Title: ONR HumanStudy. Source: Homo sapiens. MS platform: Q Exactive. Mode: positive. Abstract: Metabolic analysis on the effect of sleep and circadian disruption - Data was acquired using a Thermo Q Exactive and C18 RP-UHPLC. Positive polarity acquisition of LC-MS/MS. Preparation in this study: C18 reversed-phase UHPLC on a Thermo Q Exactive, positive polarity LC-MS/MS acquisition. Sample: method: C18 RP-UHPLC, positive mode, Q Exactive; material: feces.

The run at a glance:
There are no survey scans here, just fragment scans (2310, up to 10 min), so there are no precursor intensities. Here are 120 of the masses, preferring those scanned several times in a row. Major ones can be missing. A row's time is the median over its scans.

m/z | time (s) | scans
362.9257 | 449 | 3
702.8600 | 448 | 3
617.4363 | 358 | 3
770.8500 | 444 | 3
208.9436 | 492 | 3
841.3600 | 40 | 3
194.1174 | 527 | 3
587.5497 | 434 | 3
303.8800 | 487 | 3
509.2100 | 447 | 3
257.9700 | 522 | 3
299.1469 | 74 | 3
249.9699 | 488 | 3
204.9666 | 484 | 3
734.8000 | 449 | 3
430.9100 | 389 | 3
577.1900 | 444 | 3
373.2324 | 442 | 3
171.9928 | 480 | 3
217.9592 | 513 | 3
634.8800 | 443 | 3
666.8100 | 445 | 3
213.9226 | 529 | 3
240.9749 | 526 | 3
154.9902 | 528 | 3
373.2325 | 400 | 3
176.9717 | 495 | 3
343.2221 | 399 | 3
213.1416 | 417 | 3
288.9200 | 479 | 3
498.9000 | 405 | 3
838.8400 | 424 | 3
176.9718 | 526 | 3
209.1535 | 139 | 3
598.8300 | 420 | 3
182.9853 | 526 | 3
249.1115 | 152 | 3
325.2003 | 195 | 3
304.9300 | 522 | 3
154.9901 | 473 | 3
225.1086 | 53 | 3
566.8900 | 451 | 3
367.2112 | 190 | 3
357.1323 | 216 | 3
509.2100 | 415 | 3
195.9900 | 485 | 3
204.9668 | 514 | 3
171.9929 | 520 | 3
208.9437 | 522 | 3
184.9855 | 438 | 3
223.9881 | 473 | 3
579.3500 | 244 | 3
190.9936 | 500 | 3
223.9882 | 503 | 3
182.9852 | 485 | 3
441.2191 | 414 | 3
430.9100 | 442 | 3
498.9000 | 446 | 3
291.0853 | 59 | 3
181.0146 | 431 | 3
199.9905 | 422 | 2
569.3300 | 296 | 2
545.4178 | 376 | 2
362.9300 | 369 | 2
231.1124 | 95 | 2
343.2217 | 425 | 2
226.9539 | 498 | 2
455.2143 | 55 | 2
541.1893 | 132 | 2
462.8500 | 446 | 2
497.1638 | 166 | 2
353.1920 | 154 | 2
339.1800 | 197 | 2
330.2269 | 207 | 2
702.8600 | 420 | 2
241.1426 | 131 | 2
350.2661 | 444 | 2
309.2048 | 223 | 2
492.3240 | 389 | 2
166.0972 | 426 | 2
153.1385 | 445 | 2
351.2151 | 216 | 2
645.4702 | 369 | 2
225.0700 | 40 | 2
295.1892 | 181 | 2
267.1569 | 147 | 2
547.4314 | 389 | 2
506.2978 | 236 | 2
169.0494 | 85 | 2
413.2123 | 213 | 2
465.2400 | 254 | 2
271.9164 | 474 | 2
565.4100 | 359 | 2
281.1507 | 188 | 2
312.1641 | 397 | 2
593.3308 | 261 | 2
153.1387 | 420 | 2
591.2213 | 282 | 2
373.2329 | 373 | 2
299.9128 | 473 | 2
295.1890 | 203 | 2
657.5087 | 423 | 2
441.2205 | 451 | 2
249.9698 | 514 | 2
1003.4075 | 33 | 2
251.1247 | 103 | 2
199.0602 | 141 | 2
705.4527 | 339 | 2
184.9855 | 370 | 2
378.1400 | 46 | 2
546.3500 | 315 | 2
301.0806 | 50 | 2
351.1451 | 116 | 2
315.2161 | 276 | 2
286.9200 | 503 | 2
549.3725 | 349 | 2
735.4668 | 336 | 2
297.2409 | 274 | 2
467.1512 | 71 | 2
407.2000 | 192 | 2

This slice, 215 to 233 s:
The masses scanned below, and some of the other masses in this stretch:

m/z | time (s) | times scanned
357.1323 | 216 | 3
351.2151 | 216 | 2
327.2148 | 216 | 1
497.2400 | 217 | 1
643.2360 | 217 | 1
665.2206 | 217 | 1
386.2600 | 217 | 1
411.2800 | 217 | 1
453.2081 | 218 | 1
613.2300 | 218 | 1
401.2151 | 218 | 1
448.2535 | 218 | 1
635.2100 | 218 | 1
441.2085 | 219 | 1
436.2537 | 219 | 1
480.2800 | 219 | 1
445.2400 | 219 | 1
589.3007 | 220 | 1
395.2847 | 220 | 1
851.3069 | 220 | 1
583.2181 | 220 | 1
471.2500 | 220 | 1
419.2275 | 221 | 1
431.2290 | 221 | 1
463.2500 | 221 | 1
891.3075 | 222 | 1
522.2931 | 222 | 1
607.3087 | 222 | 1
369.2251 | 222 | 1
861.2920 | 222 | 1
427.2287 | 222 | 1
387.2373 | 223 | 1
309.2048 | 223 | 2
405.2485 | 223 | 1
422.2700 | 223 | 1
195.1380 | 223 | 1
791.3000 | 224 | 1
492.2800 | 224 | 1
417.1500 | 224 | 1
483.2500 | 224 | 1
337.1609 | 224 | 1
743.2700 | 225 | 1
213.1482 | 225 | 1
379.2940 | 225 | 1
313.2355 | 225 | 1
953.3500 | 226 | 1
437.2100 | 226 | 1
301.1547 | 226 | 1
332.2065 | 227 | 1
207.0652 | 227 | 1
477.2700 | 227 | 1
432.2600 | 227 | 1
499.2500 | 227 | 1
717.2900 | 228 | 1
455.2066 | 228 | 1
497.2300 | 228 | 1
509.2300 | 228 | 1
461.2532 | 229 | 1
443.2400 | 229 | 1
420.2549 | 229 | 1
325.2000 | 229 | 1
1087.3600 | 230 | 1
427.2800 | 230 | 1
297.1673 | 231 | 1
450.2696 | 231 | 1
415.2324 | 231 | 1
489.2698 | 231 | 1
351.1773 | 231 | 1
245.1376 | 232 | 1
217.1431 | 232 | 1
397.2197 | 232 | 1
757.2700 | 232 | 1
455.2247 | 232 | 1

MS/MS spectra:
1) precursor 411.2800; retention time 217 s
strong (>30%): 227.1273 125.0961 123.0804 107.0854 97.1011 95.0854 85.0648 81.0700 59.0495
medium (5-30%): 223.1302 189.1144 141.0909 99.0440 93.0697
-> Fragments with one fitting formula: 107.0854 C8H11+, 97.1011 C7H13+, 95.0854 C7H11+, 93.0697 C7H9+, 81.0700 C6H9+, 59.0495 C3H7O+.

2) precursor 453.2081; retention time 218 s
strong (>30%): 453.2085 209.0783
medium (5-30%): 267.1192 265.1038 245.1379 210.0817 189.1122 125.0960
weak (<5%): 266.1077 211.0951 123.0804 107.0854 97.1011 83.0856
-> Ion C21H34NaO9+, likely [M+Na]+ of C21H34O9; structure open.
Fragment ions:
  97.1011 C7H13+
  123.0804 C8H11O+
  189.1122 C9H17O4+
  209.0783 C9H14NaO4+
  245.1379 C12H21O5+
  265.1038 C12H18NaO5+
  267.1192 C12H20NaO5+
  453.2085 C21H34NaO9+ (precursor)

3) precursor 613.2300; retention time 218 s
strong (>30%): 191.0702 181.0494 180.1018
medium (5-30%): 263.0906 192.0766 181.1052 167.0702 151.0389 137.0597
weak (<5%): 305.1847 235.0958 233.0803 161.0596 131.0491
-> Composition C32H37O12+; not identified further. Some main peaks are unassigned, so the spectrum may be mixed.

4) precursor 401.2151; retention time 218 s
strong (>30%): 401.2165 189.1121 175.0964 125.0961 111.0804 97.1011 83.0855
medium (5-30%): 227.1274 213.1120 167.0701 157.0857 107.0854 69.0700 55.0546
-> Ion formula probably C20H33O8+.
Fragment ions:
  55.0546 C4H7+
  69.0700 C5H9+
  83.0855 C6H11+
  97.1011 C7H13+
  107.0854 C8H11+
  111.0804 C7H11O+
  157.0857 C8H13O3+
  167.0701 C9H11O3+
  175.0964 C8H15O4+
  189.1121 C9H17O4+
  213.1120 C11H17O4+
  227.1274 C12H19O4+
  401.2165 C20H33O8+ (precursor)

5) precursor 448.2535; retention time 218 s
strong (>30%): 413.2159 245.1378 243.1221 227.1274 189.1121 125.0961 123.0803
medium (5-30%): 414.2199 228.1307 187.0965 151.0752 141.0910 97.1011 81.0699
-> Comes out with scan 2, and the two masses fit one molecule, C21H34O9, as [M+Na]+ there and [M+NH4]+ here. So this ion is probably C21H38NO9+.
Fragment ions:
  81.0699 C6H9+
  97.1011 C7H13+
  123.0803 C8H11O+
  141.0910 C8H13O2+
  151.0752 C9H11O2+
  187.0965 C9H15O4+
  189.1121 C9H17O4+
  227.1274 C12H19O4+
  243.1221 C12H19O5+
  245.1378 C12H21O5+
  413.2159 C21H33O8+ loss of H2O + NH3

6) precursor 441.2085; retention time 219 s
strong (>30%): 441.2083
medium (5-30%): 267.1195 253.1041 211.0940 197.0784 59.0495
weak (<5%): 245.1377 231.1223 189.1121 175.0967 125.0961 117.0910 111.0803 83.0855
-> Ion formula probably C20H34NaO9+.
Fragment ions:
  59.0495 C3H7O+
  83.0855 C6H11+
  111.0803 C7H11O+
  117.0910 C6H13O2+
  175.0967 C8H15O4+
  189.1121 C9H17O4+
  197.0784 C8H14NaO4+
  211.0940 C9H16NaO4+
  231.1223 C11H19O5+
  245.1377 C12H21O5+
  253.1041 C11H18NaO5+
  267.1195 C12H20NaO5+
  441.2083 C20H34NaO9+ (precursor)

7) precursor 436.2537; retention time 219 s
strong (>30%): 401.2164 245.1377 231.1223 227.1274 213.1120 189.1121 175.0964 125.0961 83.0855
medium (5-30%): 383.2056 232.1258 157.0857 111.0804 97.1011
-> Ion formula probably C20H38NO9+.
Fragment ions:
  83.0855 C6H11+
  97.1011 C7H13+
  111.0804 C7H11O+
  157.0857 C8H13O3+
  175.0964 C8H15O4+
  189.1121 C9H17O4+
  213.1120 C11H17O4+
  227.1274 C12H19O4+
  231.1223 C11H19O5+
  245.1377 C12H21O5+
  383.2056 C20H31O7+ loss of 2 H2O + NH3
  401.2164 C20H33O8+ loss of H2O + NH3

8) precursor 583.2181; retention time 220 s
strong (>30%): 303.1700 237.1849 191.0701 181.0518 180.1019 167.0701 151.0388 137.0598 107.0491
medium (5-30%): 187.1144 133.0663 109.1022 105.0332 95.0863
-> Ion C31H35O11+, likely [M+H]+ of C31H34O11; structure open. A better scan would help confirm this.
Fragment ions:
  95.0863 C7H11+
  105.0332 C7H5O+
  107.0491 C7H7O+
  109.1022 C8H13+
  137.0598 C8H9O2+
  151.0388 C8H7O3+
  167.0701 C9H11O3+
  191.0701 C11H11O3+
  237.1849 C15H25O2+

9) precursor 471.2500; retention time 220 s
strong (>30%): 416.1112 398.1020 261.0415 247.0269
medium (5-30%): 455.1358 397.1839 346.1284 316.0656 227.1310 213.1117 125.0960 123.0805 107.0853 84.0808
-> Fragments with one fitting formula: 107.0853 C8H11+, 84.0808 C5H10N+. Possible markers: 84.0808 (lysine or pipecolate immonium).

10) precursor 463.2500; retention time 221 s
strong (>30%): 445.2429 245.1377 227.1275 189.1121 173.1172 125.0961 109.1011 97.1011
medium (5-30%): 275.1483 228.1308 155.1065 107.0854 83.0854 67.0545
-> Fragments with one fitting formula: 109.1011 C8H13+, 107.0854 C8H11+, 97.1011 C7H13+, 83.0854 C6H11+, 67.0545 C5H7+. Ranked ion formulas (unconfirmed): C20H40NaO10+ 0.35; C26H39O5S+ 0.34.

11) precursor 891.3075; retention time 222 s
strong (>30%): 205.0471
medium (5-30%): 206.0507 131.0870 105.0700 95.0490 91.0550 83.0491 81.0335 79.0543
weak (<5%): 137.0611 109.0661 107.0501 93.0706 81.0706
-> Ion C44H52NaO18+, likely [M+Na]+ of C44H52O18; structure open. A better scan would help confirm this.
Fragment ions:
  79.0543 C6H7+
  81.0335 C5H5O+
  81.0706 C6H9+
  83.0491 C5H7O+
  91.0550 C7H7+
  93.0706 C7H9+
  95.0490 C6H7O+
  105.0700 C8H9+
  107.0501 C7H7O+
  205.0471 C9H10NaO4+
Chance of each structure for C44H52O18 [M+Na]+:
  0.10 COc1cc(C(=O)C(CO)Oc2c(OC)cc(C3OCC4C(c5cc(OC)c(OC(CO)C(O)c6cc(OC)c(O)c(OC)c6)c(OC)c5)OCC34)cc2OC)cc(OC)c1O (in silico)
  0.03 COc1cc(C(=O)C(CO)Oc2c(OC)cc(C(O)C(CO)Oc3c(OC)cc(C4OCC5C(c6cc(OC)c(O)c(OC)c6)OCC45)cc3OC)cc2OC)cc(OC)c1O (in silico)
  0.87 not listed

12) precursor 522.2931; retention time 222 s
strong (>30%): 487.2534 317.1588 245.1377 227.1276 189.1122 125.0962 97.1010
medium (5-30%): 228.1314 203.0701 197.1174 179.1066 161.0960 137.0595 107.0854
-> Ion formula probably C24H44NO11+.
Fragment ions:
  97.1010 C7H13+
  107.0854 C8H11+
  137.0595 C8H9O2+
  161.0960 C11H13O+
  179.1066 C11H15O2+
  189.1122 C9H17O4+
  197.1174 C11H17O3+
  203.0701 C12H11O3+
  227.1276 C12H19O4+
  245.1377 C12H21O5+
  317.1588 C15H25O7+
  487.2534 C24H39O10+ loss of H2O + NH3

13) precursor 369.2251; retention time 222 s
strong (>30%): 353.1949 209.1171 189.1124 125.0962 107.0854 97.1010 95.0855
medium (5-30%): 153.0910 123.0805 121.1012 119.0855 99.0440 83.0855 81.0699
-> Fragments with one fitting formula: 121.1012 C9H13+, 119.0855 C9H11+, 107.0854 C8H11+, 97.1010 C7H13+, 95.0855 C7H11+, 83.0855 C6H11+, 81.0699 C6H9+. Ranked ion formulas (unconfirmed): C20H33O6+ 0.38. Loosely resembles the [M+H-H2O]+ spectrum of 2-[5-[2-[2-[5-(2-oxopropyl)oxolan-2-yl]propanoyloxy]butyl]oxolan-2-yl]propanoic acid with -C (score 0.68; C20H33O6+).

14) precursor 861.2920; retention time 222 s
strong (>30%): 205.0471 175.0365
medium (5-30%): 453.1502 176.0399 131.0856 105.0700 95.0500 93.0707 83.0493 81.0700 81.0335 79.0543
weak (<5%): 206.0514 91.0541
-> Fragments with one fitting formula: 131.0856 C10H11+, 105.0700 C8H9+, 95.0500 C6H7O+, 93.0707 C7H9+, 81.0700 C6H9+, 79.0543 C6H7+.

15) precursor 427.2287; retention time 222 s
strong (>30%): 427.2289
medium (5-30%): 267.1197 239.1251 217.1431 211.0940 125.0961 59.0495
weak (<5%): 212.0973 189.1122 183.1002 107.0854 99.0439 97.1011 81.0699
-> Ion formula probably C20H36NaO8+.
Fragment ions:
  59.0495 C3H7O+
  81.0699 C6H9+
  97.1011 C7H13+
  99.0439 C5H7O2+
  107.0854 C8H11+
  189.1122 C9H17O4+
  211.0940 C9H16NaO4+
  217.1431 C11H21O4+
  239.1251 C11H20NaO4+
  267.1197 C12H20NaO5+
  427.2289 C20H36NaO8+ (precursor)

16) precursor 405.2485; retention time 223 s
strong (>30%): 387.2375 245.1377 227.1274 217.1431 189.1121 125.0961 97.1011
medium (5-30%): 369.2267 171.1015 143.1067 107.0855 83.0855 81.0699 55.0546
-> Ion formula probably C20H37O8+.
Fragment ions:
  55.0546 C4H7+
  81.0699 C6H9+
  83.0855 C6H11+
  97.1011 C7H13+
  107.0855 C8H11+
  143.1067 C8H15O2+
  171.1015 C9H15O3+
  189.1121 C9H17O4+
  217.1431 C11H21O4+
  227.1274 C12H19O4+
  245.1377 C12H21O5+
  369.2267 C20H33O6+ loss of 2 H2O
  387.2375 C20H35O7+ loss of H2O

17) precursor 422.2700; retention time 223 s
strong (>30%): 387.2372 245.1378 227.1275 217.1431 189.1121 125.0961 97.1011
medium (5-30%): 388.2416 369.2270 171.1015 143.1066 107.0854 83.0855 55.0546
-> Fragments with one fitting formula: 107.0854 C8H11+, 97.1011 C7H13+, 83.0855 C6H11+, 55.0546 C4H7+.

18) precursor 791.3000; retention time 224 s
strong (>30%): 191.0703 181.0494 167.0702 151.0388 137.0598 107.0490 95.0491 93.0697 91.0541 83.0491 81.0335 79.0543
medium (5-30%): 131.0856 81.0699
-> Fragments with one fitting formula: 131.0856 C10H11+, 93.0697 C7H9+, 91.0541 C7H7+, 81.0699 C6H9+, 79.0543 C6H7+. Possible markers: 91.0541 (benzyl or tropylium).

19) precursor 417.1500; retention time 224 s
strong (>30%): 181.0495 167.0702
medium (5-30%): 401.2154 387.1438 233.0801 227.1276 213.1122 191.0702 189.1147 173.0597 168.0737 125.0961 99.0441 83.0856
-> Fragments with one fitting formula: 83.0856 C6H11+. Ranked ion formulas (unconfirmed): C17H25N2O10+ 0.25.

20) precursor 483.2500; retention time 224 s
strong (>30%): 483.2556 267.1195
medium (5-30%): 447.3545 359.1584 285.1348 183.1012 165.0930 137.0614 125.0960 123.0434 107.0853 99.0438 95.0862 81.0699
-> Fragments with one fitting formula: 107.0853 C8H11+, 95.0862 C7H11+, 81.0699 C6H9+.

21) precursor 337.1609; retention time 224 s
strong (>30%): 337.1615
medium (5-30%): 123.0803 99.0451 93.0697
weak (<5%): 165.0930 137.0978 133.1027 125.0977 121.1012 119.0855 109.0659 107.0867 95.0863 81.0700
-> Ion C16H26NaO6+, likely [M+Na]+ of C16H26O6; structure open. This ion alone may not settle the call.
Fragment ions:
  81.0700 C6H9+
  93.0697 C7H9+
  95.0863 C7H11+
  99.0451 C5H7O2+
  109.0659 C7H9O+
  119.0855 C9H11+
  121.1012 C9H13+
  123.0803 C8H11O+
  337.1615 C16H26NaO6+ (precursor)

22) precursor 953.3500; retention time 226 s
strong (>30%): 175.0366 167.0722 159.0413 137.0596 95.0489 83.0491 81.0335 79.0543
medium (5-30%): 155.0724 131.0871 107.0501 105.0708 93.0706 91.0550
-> Fragments with one fitting formula: 107.0501 C7H7O+, 105.0708 C8H9+, 93.0706 C7H9+, 91.0550 C7H7+, 79.0543 C6H7+. Possible markers: 91.0550 (benzyl or tropylium).

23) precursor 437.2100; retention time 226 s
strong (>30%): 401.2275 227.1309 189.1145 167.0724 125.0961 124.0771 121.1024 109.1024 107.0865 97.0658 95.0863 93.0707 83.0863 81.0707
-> Fragments with one fitting formula: 107.0865 C8H11+, 97.0658 C6H9O+, 95.0863 C7H11+, 93.0707 C7H9+, 83.0863 C6H11+, 81.0707 C6H9+.

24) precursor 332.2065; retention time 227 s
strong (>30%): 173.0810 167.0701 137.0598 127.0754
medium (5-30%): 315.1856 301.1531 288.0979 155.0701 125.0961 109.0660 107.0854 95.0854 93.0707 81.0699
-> Elutes with scan 21, and together they fit one molecule, C16H26O6, as [M+Na]+ there and [M+NH4]+ here. So this ion is probably C16H30NO6+.
Fragment ions:
  81.0699 C6H9+
  93.0707 C7H9+
  95.0854 C7H11+
  107.0854 C8H11+
  127.0754 C7H11O2+
  137.0598 C8H9O2+
  155.0701 C8H11O3+
  167.0701 C9H11O3+
  173.0810 C8H13O4+

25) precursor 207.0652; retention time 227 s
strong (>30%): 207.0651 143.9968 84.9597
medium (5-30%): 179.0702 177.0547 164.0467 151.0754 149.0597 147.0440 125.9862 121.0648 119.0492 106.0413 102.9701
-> Ion formula probably C11H11O4+.

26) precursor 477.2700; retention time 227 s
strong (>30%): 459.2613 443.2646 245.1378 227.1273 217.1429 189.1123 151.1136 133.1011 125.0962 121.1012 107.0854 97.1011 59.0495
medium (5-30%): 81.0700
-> Losses from the precursor: H2O to 459.2613. Ranked ion formulas (unconfirmed): C23H41O10+ 0.89; C24H37N4O6+ 0.09. The first would be C23H40O10 as [M+H]+. Assuming C23H41O10+: assigned ions: 459.2613 C23H39O9+, 245.1378 C12H21O5+, 227.1273 C12H19O4+, 217.1429 C11H21O4+, 189.1123 C9H17O4+, 133.1011 C10H13+, 121.1012 C9H13+, 107.0854 C8H11+, 97.1011 C7H13+, 81.0700 C6H9+, 59.0495 C3H7O+.

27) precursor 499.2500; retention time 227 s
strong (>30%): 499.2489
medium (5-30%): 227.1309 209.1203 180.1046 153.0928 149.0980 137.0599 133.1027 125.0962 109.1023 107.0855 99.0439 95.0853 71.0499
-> Ion formula probably C23H40NaO10+.
Fragment ions:
  71.0499 C4H7O+
  95.0853 C7H11+
  99.0439 C5H7O2+
  107.0855 C8H11+
  137.0599 C8H9O2+
  499.2489 C23H40NaO10+ (precursor)

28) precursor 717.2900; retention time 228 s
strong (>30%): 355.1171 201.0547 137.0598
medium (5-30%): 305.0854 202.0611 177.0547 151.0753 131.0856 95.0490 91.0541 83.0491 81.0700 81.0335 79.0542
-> Ion C40H45O12+, likely [M+H]+ of C40H44O12; structure open. A better scan would help confirm this.
Fragment ions:
  79.0542 C6H7+
  81.0335 C5H5O+
  81.0700 C6H9+
  83.0491 C5H7O+
  91.0541 C7H7+
  95.0490 C6H7O+
  131.0856 C10H11+
  137.0598 C8H9O2+
  151.0753 C9H11O2+
  177.0547 C10H9O3+
  201.0547 C12H9O3+
  202.0611 C12H10O3+•
  305.0854 C12H17O9+
  355.1171 C20H19O6+

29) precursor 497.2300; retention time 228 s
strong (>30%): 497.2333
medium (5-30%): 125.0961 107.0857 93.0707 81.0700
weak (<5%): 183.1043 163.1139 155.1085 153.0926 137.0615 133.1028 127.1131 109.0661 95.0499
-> Fragments with one fitting formula: 107.0857 C8H11+, 95.0499 C6H7O+, 93.0707 C7H9+, 81.0700 C6H9+.

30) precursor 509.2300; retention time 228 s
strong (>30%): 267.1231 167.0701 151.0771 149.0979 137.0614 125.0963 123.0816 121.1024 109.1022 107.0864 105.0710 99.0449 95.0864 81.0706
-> Fragments with one fitting formula: 109.1022 C8H13+, 107.0864 C8H11+, 99.0449 C5H7O2+, 95.0864 C7H11+, 81.0706 C6H9+.

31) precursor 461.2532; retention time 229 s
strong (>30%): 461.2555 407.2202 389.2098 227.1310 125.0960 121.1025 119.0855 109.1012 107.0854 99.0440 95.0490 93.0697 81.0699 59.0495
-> Ion C26H37O7+, likely [M+H]+ of C26H36O7; structure open. A better scan would help confirm this.
Fragment ions:
  59.0495 C3H7O+
  81.0699 C6H9+
  93.0697 C7H9+
  95.0490 C6H7O+
  99.0440 C5H7O2+
  107.0854 C8H11+
  109.1012 C8H13+
  119.0855 C9H11+
  389.2098 C26H29O3+
  407.2202 C26H31O4+ loss of 3 H2O
  461.2555 C26H37O7+ (precursor)

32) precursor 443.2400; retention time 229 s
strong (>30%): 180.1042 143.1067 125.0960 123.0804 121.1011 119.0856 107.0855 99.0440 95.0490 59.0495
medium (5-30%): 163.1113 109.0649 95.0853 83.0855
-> Ion formula probably C24H36NaO6+. This ion alone may not settle the call.
Fragment ions:
  59.0495 C3H7O+
  83.0855 C6H11+
  95.0490 C6H7O+
  95.0853 C7H11+
  99.0440 C5H7O2+
  107.0855 C8H11+
  109.0649 C7H9O+
  119.0856 C9H11+
  121.1011 C9H13+
  123.0804 C8H11O+
  143.1067 C8H15O2+
  163.1113 C11H15O+

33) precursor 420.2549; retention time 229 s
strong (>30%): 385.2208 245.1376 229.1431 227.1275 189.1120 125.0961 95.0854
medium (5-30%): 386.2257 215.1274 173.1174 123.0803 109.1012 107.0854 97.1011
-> Ion formula probably C20H38NO8+.
Fragment ions:
  95.0854 C7H11+
  97.1011 C7H13+
  107.0854 C8H11+
  109.1012 C8H13+
  123.0803 C8H11O+
  173.1174 C9H17O3+
  189.1120 C9H17O4+
  215.1274 C11H19O4+
  227.1275 C12H19O4+
  229.1431 C12H21O4+
  245.1376 C12H21O5+
  385.2208 C20H33O7+ loss of H2O + NH3

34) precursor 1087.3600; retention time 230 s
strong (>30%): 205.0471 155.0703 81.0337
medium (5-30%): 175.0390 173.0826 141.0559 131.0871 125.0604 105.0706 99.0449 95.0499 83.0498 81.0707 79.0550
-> Fragments with one fitting formula: 125.0604 C7H9O2+, 105.0706 C8H9+, 99.0449 C5H7O2+, 95.0499 C6H7O+, 83.0498 C5H7O+, 81.0707 C6H9+, 79.0550 C6H7+.

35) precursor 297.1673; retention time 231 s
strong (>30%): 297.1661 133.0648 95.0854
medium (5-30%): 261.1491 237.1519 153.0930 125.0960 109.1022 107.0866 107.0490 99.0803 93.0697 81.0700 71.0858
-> Fragments with one fitting formula: 109.1022 C8H13+, 107.0866 C8H11+, 95.0854 C7H11+, 93.0697 C7H9+, 81.0700 C6H9+, 71.0858 C5H11+.

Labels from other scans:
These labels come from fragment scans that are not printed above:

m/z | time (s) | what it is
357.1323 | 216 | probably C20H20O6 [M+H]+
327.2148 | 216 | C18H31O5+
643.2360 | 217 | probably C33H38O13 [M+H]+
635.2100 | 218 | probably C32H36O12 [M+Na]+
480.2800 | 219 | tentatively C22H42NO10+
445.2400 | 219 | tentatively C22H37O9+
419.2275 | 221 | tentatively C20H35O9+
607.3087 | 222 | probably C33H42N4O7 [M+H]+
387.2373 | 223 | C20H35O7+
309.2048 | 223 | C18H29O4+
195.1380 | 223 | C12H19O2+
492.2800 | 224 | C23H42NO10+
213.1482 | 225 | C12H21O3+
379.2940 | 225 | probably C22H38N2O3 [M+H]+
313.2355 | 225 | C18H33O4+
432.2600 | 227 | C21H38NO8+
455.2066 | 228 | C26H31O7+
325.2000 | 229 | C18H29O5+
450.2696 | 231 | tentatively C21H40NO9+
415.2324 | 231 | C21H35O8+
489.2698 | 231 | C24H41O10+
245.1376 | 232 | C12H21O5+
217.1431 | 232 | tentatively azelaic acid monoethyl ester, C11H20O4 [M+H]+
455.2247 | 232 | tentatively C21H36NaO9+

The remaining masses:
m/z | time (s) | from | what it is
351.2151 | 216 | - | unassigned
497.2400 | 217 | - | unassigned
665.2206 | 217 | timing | probably [M+Na]+ of the molecule that gives 643.2360 (C33H38O13)
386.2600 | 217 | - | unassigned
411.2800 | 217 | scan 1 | unassigned
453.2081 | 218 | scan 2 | probably C21H34O9 [M+Na]+
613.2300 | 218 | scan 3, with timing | probably [M+H]+ of the molecule that gives 635.2100 (C32H36O12)
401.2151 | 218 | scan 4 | tentatively C20H33O8+
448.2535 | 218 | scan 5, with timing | probably [M+NH4]+ of the molecule that gives 453.2081 (C21H34O9)
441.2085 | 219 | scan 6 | tentatively C20H34NaO9+
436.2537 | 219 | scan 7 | tentatively C20H38NO9+
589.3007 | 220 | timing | probably [M+H-H2O]+ of the molecule that gives 607.3087 (C33H42N4O7)
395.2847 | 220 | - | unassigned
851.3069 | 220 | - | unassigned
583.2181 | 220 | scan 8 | probably C31H34O11 [M+H]+
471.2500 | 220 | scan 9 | unassigned
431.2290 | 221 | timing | probably [M+H]+ of the molecule that gives 453.2081 (C21H34O9)
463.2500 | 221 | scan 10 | unassigned
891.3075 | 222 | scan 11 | probably C44H52O18 [M+Na]+
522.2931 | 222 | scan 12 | tentatively C24H44NO11+
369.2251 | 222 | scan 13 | unassigned
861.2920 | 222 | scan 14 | unassigned
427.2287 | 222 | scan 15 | tentatively C20H36NaO8+
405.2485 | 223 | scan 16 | tentatively C20H37O8+
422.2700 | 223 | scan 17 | unassigned
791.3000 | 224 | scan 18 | unassigned
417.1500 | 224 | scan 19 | unassigned
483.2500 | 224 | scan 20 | unassigned
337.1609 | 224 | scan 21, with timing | probably [M+Na]+ of the molecule that gives 332.2065 (C16H26O6)
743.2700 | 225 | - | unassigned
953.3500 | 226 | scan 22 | unassigned
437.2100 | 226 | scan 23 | unassigned
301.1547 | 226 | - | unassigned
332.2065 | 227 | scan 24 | probably C16H26O6 [M+NH4]+
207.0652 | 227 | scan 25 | tentatively C11H11O4+
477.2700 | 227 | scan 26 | unassigned
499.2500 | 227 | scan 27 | tentatively C23H40NaO10+
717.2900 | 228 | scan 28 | probably C40H44O12 [M+H]+
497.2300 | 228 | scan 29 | unassigned
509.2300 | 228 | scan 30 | unassigned
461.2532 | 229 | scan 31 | probably C26H36O7 [M+H]+
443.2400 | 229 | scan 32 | tentatively C24H36NaO6+
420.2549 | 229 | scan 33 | tentatively C20H38NO8+
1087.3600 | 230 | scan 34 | unassigned
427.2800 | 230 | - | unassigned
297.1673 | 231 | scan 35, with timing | probably [M+H-H2O]+ of the molecule that gives 332.2065 (C16H26O6)
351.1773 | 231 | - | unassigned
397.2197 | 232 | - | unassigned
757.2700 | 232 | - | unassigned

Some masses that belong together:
- At 217 s, 2 masses probably come from one molecule, C33H38O13: 643.2360 [M+H]+ and 665.2206 [M+Na]+.
- At 218 s, 3 masses probably come from one molecule, C21H34O9: 453.2081 [M+Na]+, 431.2290 [M+H]+ and 448.2535 [M+NH4]+.
- At 218 s, 2 masses probably come from one molecule, C32H36O12: 635.2100 [M+Na]+ and 613.2300 [M+H]+.
- At 222 s, 2 masses probably come from one molecule, C33H42N4O7: 607.3087 [M+H]+ and 589.3007 [M+H-H2O]+.
- At 227 s, 3 masses probably come from one molecule, C16H26O6: 332.2065 [M+NH4]+, 337.1609 [M+Na]+ and 297.1673 [M+H-H2O]+.